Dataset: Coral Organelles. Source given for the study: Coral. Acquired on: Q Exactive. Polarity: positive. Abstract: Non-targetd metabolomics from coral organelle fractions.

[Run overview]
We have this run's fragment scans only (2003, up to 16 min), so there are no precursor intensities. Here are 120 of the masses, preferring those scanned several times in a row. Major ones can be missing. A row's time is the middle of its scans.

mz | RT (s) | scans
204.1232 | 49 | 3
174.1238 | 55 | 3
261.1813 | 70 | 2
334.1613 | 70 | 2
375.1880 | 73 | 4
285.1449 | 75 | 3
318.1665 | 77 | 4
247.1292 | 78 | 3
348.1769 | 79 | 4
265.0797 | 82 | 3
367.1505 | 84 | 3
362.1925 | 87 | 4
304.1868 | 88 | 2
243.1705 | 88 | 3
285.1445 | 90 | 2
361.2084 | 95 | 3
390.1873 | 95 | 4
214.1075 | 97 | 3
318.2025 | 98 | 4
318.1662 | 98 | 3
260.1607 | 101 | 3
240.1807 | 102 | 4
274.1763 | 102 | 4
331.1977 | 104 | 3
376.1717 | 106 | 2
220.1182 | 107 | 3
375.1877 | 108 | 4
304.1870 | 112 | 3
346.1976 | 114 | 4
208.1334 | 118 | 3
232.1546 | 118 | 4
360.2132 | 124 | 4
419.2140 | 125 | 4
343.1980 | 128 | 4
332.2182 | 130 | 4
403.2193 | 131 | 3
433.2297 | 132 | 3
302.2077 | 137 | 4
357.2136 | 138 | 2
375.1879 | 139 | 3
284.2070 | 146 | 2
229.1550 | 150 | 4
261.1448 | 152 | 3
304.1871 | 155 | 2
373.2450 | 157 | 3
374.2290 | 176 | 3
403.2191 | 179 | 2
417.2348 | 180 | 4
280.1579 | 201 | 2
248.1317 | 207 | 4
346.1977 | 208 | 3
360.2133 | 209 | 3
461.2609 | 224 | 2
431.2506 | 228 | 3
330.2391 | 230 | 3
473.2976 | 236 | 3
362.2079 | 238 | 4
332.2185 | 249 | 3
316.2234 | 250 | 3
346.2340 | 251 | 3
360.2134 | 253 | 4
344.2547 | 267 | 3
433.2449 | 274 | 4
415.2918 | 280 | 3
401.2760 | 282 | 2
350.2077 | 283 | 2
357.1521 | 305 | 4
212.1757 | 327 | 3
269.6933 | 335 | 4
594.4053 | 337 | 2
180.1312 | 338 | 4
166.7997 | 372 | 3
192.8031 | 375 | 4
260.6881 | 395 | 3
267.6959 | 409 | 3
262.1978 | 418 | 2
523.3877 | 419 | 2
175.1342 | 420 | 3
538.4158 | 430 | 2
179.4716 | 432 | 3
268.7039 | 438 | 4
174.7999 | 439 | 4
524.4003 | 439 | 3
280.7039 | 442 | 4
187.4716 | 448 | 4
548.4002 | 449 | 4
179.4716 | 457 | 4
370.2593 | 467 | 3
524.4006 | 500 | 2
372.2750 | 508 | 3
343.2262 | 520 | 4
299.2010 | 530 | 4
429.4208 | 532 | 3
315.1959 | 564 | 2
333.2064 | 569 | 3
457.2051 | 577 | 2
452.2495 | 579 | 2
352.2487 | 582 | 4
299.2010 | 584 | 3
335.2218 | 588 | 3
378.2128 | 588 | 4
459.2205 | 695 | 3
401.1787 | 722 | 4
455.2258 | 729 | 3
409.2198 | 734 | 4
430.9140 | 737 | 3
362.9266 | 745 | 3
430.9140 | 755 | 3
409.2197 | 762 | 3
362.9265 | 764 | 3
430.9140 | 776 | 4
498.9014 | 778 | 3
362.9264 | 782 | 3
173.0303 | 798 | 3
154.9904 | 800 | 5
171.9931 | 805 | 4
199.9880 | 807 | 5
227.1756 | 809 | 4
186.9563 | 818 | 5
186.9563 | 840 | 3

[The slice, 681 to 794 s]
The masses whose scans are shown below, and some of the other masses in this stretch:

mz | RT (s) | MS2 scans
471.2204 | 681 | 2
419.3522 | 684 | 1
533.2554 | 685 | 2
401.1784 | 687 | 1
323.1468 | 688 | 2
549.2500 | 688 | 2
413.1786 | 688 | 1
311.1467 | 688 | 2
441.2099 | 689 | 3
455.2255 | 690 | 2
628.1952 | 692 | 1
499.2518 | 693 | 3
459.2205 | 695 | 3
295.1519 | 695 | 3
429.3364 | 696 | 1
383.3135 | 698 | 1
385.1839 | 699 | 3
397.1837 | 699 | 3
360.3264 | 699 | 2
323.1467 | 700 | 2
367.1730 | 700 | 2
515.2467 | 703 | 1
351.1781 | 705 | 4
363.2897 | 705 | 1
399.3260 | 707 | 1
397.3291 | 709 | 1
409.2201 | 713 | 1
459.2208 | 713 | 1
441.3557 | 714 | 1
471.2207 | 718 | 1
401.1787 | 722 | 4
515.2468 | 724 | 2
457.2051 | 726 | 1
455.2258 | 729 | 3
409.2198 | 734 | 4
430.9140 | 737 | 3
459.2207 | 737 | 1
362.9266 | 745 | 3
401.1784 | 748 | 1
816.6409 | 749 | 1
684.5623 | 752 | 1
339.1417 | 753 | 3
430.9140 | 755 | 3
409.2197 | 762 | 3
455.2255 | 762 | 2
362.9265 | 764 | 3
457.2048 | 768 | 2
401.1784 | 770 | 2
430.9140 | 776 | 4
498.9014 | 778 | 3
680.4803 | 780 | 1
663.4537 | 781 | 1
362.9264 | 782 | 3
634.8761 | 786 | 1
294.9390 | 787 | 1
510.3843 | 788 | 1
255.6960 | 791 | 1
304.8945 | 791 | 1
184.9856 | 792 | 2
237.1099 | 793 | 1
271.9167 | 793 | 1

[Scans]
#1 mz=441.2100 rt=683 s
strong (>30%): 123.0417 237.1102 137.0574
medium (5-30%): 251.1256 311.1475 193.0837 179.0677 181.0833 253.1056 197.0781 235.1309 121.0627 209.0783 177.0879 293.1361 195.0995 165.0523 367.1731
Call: C20H34NaO9+; most likely C20H34O9 as [M+Na]+. No structure assigned.
Fragment ions: 121.0627 = C6H10NaO+; 123.0417 = C5H8NaO2+; 137.0574 = C6H10NaO2+; 165.0523 = C7H10NaO3+; 177.0879 = C9H14NaO2+; 179.0677 = C8H12NaO3+; 181.0833 = C8H14NaO3+; 193.0837 = C9H14NaO3+; 195.0995 = C9H16NaO3+; 197.0781 = C8H14NaO4+; 209.0783 = C9H14NaO4+; 235.1309 = C12H20NaO3+; 237.1102 = C11H18NaO4+; 251.1256 = C12H20NaO4+; 253.1056 = C11H18NaO5+; 293.1361 = C14H22NaO5+; 311.1475 = C14H24NaO6+; 367.1731 = C17H28NaO7+ (C3H6O2 lost)

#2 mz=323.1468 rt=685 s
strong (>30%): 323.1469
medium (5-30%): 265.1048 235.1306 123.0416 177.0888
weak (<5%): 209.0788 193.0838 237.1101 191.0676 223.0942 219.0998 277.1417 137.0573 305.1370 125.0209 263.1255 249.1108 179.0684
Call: C15H24NaO6+; most likely C15H24O6 as [M+Na]+. No structure assigned.
Fragment ions: 123.0416 = C5H8NaO2+; 125.0209 = C4H6NaO3+; 137.0573 = C6H10NaO2+; 177.0888 = C9H14NaO2+; 179.0684 = C8H12NaO3+; 191.0676 = C9H12NaO3+; 193.0838 = C9H14NaO3+; 209.0788 = C9H14NaO4+; 219.0998 = C11H16NaO3+; 223.0942 = C10H16NaO4+; 235.1306 = C12H20NaO3+ (C3H4O3 lost); 237.1101 = C11H18NaO4+ (C4H6O2 lost); 249.1108 = C12H18NaO4+ (C3H6O2 lost); 263.1255 = C13H20NaO4+ (C2H4O2 lost); 265.1048 = C12H18NaO5+ (C3H6O lost); 277.1417 = C14H22NaO4+ (CH2O2 lost); 305.1370 = C15H22NaO5+ (H2O lost); 323.1469 = precursor

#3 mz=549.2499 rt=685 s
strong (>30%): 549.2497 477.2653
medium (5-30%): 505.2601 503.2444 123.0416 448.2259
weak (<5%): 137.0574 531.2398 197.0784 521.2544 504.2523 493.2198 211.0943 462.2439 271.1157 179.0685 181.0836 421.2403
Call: Tentatively C=Cc1c(C)c2cc3nc4c5c6nc(cc7[nH]c(cc1[nH]2)c(C)c7CC)C(C)=C6C(=O)OC5(O)C(=O)CCC4C3C or a related isomer (C33H32N4O4, [M+H]+).
Fragment ions: 448.2259 = C29H28N4O+•; 462.2439 = C32H32NO2+ (CHN3O2 lost); 477.2653 = C31H33N4O+ (C2O3 lost); 503.2444 = C32H31N4O2+ (CH2O2 lost); 505.2601 = C32H33N4O2+ (CO2 lost); 521.2544 = C32H33N4O3+ (CO lost); 531.2398 = C33H31N4O3+ (H2O lost); 549.2497 = precursor
Possible structures for C33H32N4O4 [M+H]+ (probability): C=Cc1c(C)c2cc3nc4c5c6nc(cc7[nH]c(cc1[nH]2)c(C)c7CC)C(C)=C6C(=O)OC5(O)C(=O)CCC4C3C, p=0.35; C=CC1=C(C)c2cc3[nH]c(c4c5[nH]c(cc6nc(cc1n2)C(C)=C6CC)c(C)c5C(=O)OC4=O)C(CCC=O)C3C (in silico), p=0.04; other, p=0.61

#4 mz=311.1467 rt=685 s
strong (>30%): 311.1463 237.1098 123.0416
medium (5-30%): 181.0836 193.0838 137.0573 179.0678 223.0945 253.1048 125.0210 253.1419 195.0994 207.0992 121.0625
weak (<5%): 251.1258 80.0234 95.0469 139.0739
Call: C14H24NaO6+; most likely C14H24O6 as [M+Na]+. No structure assigned.
Fragment ions: 95.0469 = C4H8NaO+; 121.0625 = C6H10NaO+; 123.0416 = C5H8NaO2+; 125.0210 = C4H6NaO3+; 137.0573 = C6H10NaO2+; 139.0739 = C6H12NaO2+; 179.0678 = C8H12NaO3+; 181.0836 = C8H14NaO3+; 193.0838 = C9H14NaO3+; 195.0994 = C9H16NaO3+; 207.0992 = C10H16NaO3+; 223.0945 = C10H16NaO4+ (C4H8O2 lost); 237.1098 = C11H18NaO4+ (C3H6O2 lost); 251.1258 = C12H20NaO4+ (C2H4O2 lost); 253.1048 = C11H18NaO5+ (C3H6O lost); 253.1419 = C12H22NaO4+ (C2H2O2 lost); 311.1463 = precursor

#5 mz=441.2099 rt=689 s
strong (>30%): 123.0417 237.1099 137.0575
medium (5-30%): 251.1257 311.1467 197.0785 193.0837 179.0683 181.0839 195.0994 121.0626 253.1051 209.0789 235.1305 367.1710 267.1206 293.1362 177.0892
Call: C20H34NaO9+; most likely C20H34O9 as [M+Na]+. No structure assigned.
Fragment ions: 121.0626 = C6H10NaO+; 123.0417 = C5H8NaO2+; 137.0575 = C6H10NaO2+; 177.0892 = C9H14NaO2+; 179.0683 = C8H12NaO3+; 181.0839 = C8H14NaO3+; 193.0837 = C9H14NaO3+; 195.0994 = C9H16NaO3+; 197.0785 = C8H14NaO4+; 209.0789 = C9H14NaO4+; 235.1305 = C12H20NaO3+; 237.1099 = C11H18NaO4+; 251.1257 = C12H20NaO4+; 253.1051 = C11H18NaO5+; 267.1206 = C12H20NaO5+; 293.1362 = C14H22NaO5+; 311.1467 = C14H24NaO6+

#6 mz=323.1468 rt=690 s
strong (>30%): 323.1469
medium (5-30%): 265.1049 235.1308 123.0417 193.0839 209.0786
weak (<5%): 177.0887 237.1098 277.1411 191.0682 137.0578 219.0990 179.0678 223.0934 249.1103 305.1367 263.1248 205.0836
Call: C15H24NaO6+; most likely C15H24O6 as [M+Na]+. No structure assigned.
Fragment ions: 123.0417 = C5H8NaO2+; 137.0578 = C6H10NaO2+; 177.0887 = C9H14NaO2+; 179.0678 = C8H12NaO3+; 191.0682 = C9H12NaO3+; 193.0839 = C9H14NaO3+; 209.0786 = C9H14NaO4+; 219.0990 = C11H16NaO3+; 223.0934 = C10H16NaO4+; 235.1308 = C12H20NaO3+ (C3H4O3 lost); 237.1098 = C11H18NaO4+ (C4H6O2 lost); 249.1103 = C12H18NaO4+ (C3H6O2 lost); 263.1248 = C13H20NaO4+ (C2H4O2 lost); 265.1049 = C12H18NaO5+ (C3H6O lost); 277.1411 = C14H22NaO4+ (CH2O2 lost); 305.1367 = C15H22NaO5+ (H2O lost); 323.1469 = precursor

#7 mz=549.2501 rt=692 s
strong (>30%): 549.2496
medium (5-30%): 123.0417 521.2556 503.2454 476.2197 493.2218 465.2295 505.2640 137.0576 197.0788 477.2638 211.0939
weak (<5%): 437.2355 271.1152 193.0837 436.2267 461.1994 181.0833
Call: C33H33N4O4+; most likely C33H32N4O4 as [M+H]+. No structure assigned. This scan alone may not settle the call.
Fragment ions: 137.0576 = C6H7N3O+•; 197.0788 = C8H11N3O3+•; 436.2267 = C30H30NO2+; 437.2355 = C30H31NO2+•; 461.1994 = C31H27NO3+•; 465.2295 = C29H29N4O2+ (C4H4O2 lost); 476.2197 = C30H28N4O2+•; 503.2454 = C32H31N4O2+ (CH2O2 lost); 521.2556 = C32H33N4O3+ (CO lost); 549.2496 = precursor
Possible structures for C33H32N4O4 [M+H]+ (probability): C=Cc1c(C)c2cc3nc4c5c6nc(cc7[nH]c(cc1[nH]2)c(C)c7CC)C(C)=C6C(=O)OC5(O)C(=O)CCC4C3C, p=0.29; C=CC1=C(C)c2cc3[nH]c(c4c5[nH]c(cc6nc(cc1n2)C(C)=C6CC)c(C)c5C(=O)OC4=O)C(CCC=O)C3C (in silico), p=0.03; other, p=0.68

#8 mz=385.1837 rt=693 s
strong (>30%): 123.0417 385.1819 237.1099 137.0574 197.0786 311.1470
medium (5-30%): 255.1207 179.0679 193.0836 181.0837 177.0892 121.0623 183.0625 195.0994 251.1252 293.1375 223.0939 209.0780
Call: Tentative composition C17H30NaO8+.
Fragment ions: 121.0623 = C6H10NaO+; 123.0417 = C5H8NaO2+; 137.0574 = C6H10NaO2+; 177.0892 = C9H14NaO2+; 179.0679 = C8H12NaO3+; 181.0837 = C8H14NaO3+; 183.0625 = C7H12NaO4+; 193.0836 = C9H14NaO3+; 195.0994 = C9H16NaO3+; 197.0786 = C8H14NaO4+; 209.0780 = C9H14NaO4+; 223.0939 = C10H16NaO4+; 237.1099 = C11H18NaO4+; 251.1252 = C12H20NaO4+; 255.1207 = C11H20NaO5+; 311.1470 = C14H24NaO6+ (C3H6O2 lost); 385.1819 = precursor

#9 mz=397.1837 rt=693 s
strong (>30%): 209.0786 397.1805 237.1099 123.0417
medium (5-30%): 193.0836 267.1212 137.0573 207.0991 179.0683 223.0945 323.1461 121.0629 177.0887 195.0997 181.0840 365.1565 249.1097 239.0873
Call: Candidate ion formulas, none certain: C18H30NaO8+ 0.36.

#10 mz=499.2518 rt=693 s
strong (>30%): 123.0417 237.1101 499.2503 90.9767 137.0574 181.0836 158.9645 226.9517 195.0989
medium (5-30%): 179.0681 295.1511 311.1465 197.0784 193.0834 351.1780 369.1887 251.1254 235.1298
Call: Tentative composition C23H40NaO10+.
Fragment ions: 123.0417 = C5H8NaO2+; 137.0574 = C6H10NaO2+; 179.0681 = C8H12NaO3+; 181.0836 = C8H14NaO3+; 193.0834 = C9H14NaO3+; 195.0989 = C9H16NaO3+; 197.0784 = C8H14NaO4+; 235.1298 = C12H20NaO3+; 237.1101 = C11H18NaO4+; 251.1254 = C12H20NaO4+; 295.1511 = C14H24NaO5+; 311.1465 = C14H24NaO6+; 351.1780 = C17H28NaO6+; 369.1887 = C17H30NaO7+; 499.2503 = precursor

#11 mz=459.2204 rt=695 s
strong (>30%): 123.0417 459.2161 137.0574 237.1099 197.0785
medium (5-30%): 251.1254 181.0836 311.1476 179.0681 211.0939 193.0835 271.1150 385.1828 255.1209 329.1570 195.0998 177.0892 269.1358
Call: Likely magnesium adduct ion: MgC16H38N3O8Cl+.

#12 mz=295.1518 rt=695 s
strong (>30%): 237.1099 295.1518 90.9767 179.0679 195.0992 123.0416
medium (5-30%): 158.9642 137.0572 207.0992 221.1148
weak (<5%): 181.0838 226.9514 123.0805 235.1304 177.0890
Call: Tentative composition C14H24NaO5+.
Fragment ions: 123.0416 = C5H8NaO2+; 137.0572 = C6H10NaO2+; 179.0679 = C8H12NaO3+; 181.0838 = C8H14NaO3+; 195.0992 = C9H16NaO3+; 207.0992 = C10H16NaO3+ (C4H8O2 lost); 221.1148 = C11H18NaO3+ (C3H6O2 lost); 237.1099 = C11H18NaO4+ (C3H6O lost); 295.1518 = precursor

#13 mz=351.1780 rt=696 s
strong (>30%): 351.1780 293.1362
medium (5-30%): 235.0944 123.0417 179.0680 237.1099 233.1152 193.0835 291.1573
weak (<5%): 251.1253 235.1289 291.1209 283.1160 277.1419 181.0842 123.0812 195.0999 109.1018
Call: C17H28NaO6+; most likely C17H28O6 as [M+Na]+. No structure assigned.
Fragment ions: 123.0417 = C5H8NaO2+; 179.0680 = C8H12NaO3+; 193.0835 = C9H14NaO3+; 233.1152 = C12H18NaO3+; 235.0944 = C11H16NaO4+; 237.1099 = C11H18NaO4+; 251.1253 = C12H20NaO4+; 291.1573 = C15H24NaO4+ (C2H4O2 lost); 293.1362 = C14H22NaO5+ (C3H6O lost); 351.1780 = precursor

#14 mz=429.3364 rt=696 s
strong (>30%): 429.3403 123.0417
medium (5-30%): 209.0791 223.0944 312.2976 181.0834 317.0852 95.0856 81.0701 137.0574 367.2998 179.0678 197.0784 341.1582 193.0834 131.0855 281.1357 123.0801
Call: Fragments with one fitting formula: 131.0855 C10H11+, 123.0801 C8H11O+, 95.0856 C7H11+, 81.0701 C6H9+.

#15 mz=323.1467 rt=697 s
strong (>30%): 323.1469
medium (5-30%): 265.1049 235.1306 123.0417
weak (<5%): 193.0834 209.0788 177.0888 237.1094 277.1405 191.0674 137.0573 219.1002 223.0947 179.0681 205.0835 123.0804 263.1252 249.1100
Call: C15H24NaO6+; most likely C15H24O6 as [M+Na]+. No structure assigned.
Fragment ions: 123.0417 = C5H8NaO2+; 123.0804 = C8H11O+; 137.0573 = C6H10NaO2+; 177.0888 = C9H14NaO2+; 179.0681 = C8H12NaO3+; 191.0674 = C9H12NaO3+; 193.0834 = C9H14NaO3+; 205.0835 = C10H14NaO3+; 209.0788 = C9H14NaO4+; 219.1002 = C11H16NaO3+; 223.0947 = C10H16NaO4+; 235.1306 = C12H20NaO3+ (C3H4O3 lost); 237.1094 = C11H18NaO4+ (C4H6O2 lost); 249.1100 = C12H18NaO4+ (C3H6O2 lost); 263.1252 = C13H20NaO4+ (C2H4O2 lost); 265.1049 = C12H18NaO5+ (C3H6O lost); 277.1405 = C14H22NaO4+ (CH2O2 lost); 323.1469 = precursor

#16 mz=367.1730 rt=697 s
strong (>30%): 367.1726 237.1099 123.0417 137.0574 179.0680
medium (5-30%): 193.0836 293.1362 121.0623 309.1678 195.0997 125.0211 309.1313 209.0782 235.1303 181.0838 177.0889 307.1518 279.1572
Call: C17H28NaO7+; most likely C17H28O7 as [M+Na]+. No structure assigned.
Fragment ions: 121.0623 = C6H10NaO+; 123.0417 = C5H8NaO2+; 125.0211 = C4H6NaO3+; 137.0574 = C6H10NaO2+; 177.0889 = C9H14NaO2+; 179.0680 = C8H12NaO3+; 181.0838 = C8H14NaO3+; 193.0836 = C9H14NaO3+; 195.0997 = C9H16NaO3+; 209.0782 = C9H14NaO4+; 235.1303 = C12H20NaO3+; 237.1099 = C11H18NaO4+; 279.1572 = C14H24NaO4+ (C3H4O3 lost); 293.1362 = C14H22NaO5+ (C3H6O2 lost); 307.1518 = C15H24NaO5+ (C2H4O2 lost); 309.1313 = C14H22NaO6+ (C3H6O lost); 309.1678 = C15H26NaO5+ (C2H2O2 lost); 367.1726 = precursor

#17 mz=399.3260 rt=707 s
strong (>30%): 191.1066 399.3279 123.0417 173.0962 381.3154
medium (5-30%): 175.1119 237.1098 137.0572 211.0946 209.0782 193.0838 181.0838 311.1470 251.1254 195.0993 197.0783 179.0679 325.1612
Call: The ion is C27H43O2+.

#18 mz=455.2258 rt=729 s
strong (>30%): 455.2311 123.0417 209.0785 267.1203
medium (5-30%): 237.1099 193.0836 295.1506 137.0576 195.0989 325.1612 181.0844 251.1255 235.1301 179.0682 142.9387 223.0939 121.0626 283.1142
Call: Unknown.

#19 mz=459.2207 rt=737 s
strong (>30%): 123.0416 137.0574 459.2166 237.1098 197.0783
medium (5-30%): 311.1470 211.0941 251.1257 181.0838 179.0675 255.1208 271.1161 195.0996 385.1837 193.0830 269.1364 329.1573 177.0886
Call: Likely magnesium adduct ion: MgC16H38N3O8Cl+.

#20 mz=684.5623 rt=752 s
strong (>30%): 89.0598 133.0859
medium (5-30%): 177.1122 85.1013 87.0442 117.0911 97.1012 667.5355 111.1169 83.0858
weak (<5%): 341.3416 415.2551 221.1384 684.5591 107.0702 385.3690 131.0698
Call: Tentatively CCCCCCCCCCCCCCCCCCOCCOCCOCCOCCOCCOCCOCCOCCOCCO or a related isomer (C36H74O10, [M+NH4]+).
Fragment ions: 83.0858 = C6H11+; 85.1013 = C6H13+; 87.0442 = C4H7O2+; 97.1012 = C7H13+; 111.1169 = C8H15+; 117.0911 = C6H13O2+; 341.3416 = C22H45O2+; 415.2551 = C18H39O10+; 667.5355 = C36H75O10+ (NH3 lost); 684.5591 = precursor

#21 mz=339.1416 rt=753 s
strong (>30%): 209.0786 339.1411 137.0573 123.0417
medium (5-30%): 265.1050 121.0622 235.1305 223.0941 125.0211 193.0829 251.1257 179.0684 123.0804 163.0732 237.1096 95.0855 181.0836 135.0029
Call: C15H24NaO7+; most likely C15H24O7 as [M+Na]+. No structure assigned.
Fragment ions: 95.0855 = C7H11+; 121.0622 = C6H10NaO+; 123.0417 = C5H8NaO2+; 123.0804 = C8H11O+; 125.0211 = C4H6NaO3+; 137.0573 = C6H10NaO2+; 163.0732 = C8H12NaO2+; 179.0684 = C8H12NaO3+; 181.0836 = C8H14NaO3+; 193.0829 = C9H14NaO3+; 209.0786 = C9H14NaO4+; 223.0941 = C10H16NaO4+; 235.1305 = C12H20NaO3+; 237.1096 = C11H18NaO4+; 251.1257 = C12H20NaO4+ (C3H4O3 lost); 265.1050 = C12H18NaO5+ (C3H6O2 lost); 339.1411 = precursor

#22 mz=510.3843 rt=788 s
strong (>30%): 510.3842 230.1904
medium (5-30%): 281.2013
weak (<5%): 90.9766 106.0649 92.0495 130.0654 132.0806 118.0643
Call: Candidate ion formulas, none certain: C35H48N3+ 0.27.

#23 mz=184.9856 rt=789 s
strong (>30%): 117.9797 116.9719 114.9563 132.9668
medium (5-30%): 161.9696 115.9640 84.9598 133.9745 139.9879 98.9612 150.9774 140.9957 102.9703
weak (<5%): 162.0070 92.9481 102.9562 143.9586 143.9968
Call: Reads as inorganic or metal-containing ion.

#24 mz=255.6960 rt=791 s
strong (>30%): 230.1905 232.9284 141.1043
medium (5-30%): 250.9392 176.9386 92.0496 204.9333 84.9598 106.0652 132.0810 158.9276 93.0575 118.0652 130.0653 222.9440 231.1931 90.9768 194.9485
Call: Unknown.

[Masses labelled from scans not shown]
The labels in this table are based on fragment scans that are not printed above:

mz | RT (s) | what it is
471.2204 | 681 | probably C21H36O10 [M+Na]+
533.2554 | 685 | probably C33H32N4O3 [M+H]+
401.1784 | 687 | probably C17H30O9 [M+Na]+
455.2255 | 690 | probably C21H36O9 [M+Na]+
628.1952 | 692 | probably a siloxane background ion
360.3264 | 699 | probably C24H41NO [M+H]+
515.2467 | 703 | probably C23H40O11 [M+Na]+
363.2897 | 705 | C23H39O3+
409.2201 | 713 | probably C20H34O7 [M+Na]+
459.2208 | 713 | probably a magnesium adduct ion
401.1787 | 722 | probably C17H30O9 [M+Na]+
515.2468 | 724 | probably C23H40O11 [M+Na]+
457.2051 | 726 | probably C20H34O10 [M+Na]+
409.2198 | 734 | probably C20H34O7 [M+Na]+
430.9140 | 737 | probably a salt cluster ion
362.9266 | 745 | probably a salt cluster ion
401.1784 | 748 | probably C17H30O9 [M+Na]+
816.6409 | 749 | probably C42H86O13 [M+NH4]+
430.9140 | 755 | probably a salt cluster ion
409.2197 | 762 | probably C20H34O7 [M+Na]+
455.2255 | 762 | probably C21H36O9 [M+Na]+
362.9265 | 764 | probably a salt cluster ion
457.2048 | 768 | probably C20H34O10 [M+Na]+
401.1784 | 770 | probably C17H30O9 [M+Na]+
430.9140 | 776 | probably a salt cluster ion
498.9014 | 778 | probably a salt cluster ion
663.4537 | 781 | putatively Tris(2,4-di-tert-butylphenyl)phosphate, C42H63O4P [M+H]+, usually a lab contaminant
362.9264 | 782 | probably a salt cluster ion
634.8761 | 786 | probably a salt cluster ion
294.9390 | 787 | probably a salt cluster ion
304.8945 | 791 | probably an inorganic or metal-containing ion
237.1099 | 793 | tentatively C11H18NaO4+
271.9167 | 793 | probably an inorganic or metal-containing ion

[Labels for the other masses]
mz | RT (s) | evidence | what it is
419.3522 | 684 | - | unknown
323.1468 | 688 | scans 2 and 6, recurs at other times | probably C15H24O6 [M+Na]+ (perhaps background, or a peak's tail)
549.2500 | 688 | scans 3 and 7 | tentatively C=Cc1c(C)c2cc3nc4c5c6nc(cc7[nH]c(cc1[nH]2)c(C)c7CC)C(C)=C6C(=O)OC5(O)C(=O)CCC4C3C or an isomer, C33H32N4O4 [M+H]+
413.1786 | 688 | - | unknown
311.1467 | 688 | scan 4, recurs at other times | probably C14H24O6 [M+Na]+ (perhaps background, or a peak's tail)
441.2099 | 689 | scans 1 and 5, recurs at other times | probably C20H34O9 [M+Na]+ (perhaps background, or a peak's tail)
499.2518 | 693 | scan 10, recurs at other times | tentatively C23H40NaO10+ (perhaps background, or a peak's tail)
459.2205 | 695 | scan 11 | probably a magnesium adduct ion
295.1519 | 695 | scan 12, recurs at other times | tentatively C14H24NaO5+ (perhaps background, or a peak's tail)
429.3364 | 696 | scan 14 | unknown
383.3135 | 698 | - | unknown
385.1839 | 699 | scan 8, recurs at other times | tentatively C17H30NaO8+ (perhaps background, or a peak's tail)
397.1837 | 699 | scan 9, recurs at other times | unknown (perhaps background, or a peak's tail)
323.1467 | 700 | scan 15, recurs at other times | probably C15H24O6 [M+Na]+ (perhaps background, or a peak's tail)
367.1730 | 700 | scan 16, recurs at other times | probably C17H28O7 [M+Na]+ (perhaps background, or a peak's tail)
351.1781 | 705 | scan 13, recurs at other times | probably C17H28O6 [M+Na]+ (perhaps background, or a peak's tail)
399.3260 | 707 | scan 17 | probably C27H43O2+
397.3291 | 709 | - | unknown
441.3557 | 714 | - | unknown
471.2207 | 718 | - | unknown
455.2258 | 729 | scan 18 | unknown
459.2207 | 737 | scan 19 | probably a magnesium adduct ion
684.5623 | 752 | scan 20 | tentatively CCCCCCCCCCCCCCCCCCOCCOCCOCCOCCOCCOCCOCCOCCOCCO or an isomer, C36H74O10 [M+NH4]+, usually a lab contaminant
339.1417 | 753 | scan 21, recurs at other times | probably C15H24O7 [M+Na]+ (perhaps background, or a peak's tail)
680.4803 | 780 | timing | probably [M+NH4]+ of the molecule that gives 663.4537 (putatively Tris(2,4-di-tert-butylphenyl)phosphate), usually a lab contaminant
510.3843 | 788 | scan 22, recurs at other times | unknown (perhaps background, or a peak's tail)
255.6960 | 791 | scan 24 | unknown
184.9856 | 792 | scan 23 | probably an inorganic or metal-containing ion

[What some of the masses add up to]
- At 781 s, 2 masses probably come from one molecule, putatively Tris(2,4-di-tert-butylphenyl)phosphate (C42H63O4P), usually a lab contaminant: 663.4537 [M+H]+ and 680.4803 [M+NH4]+.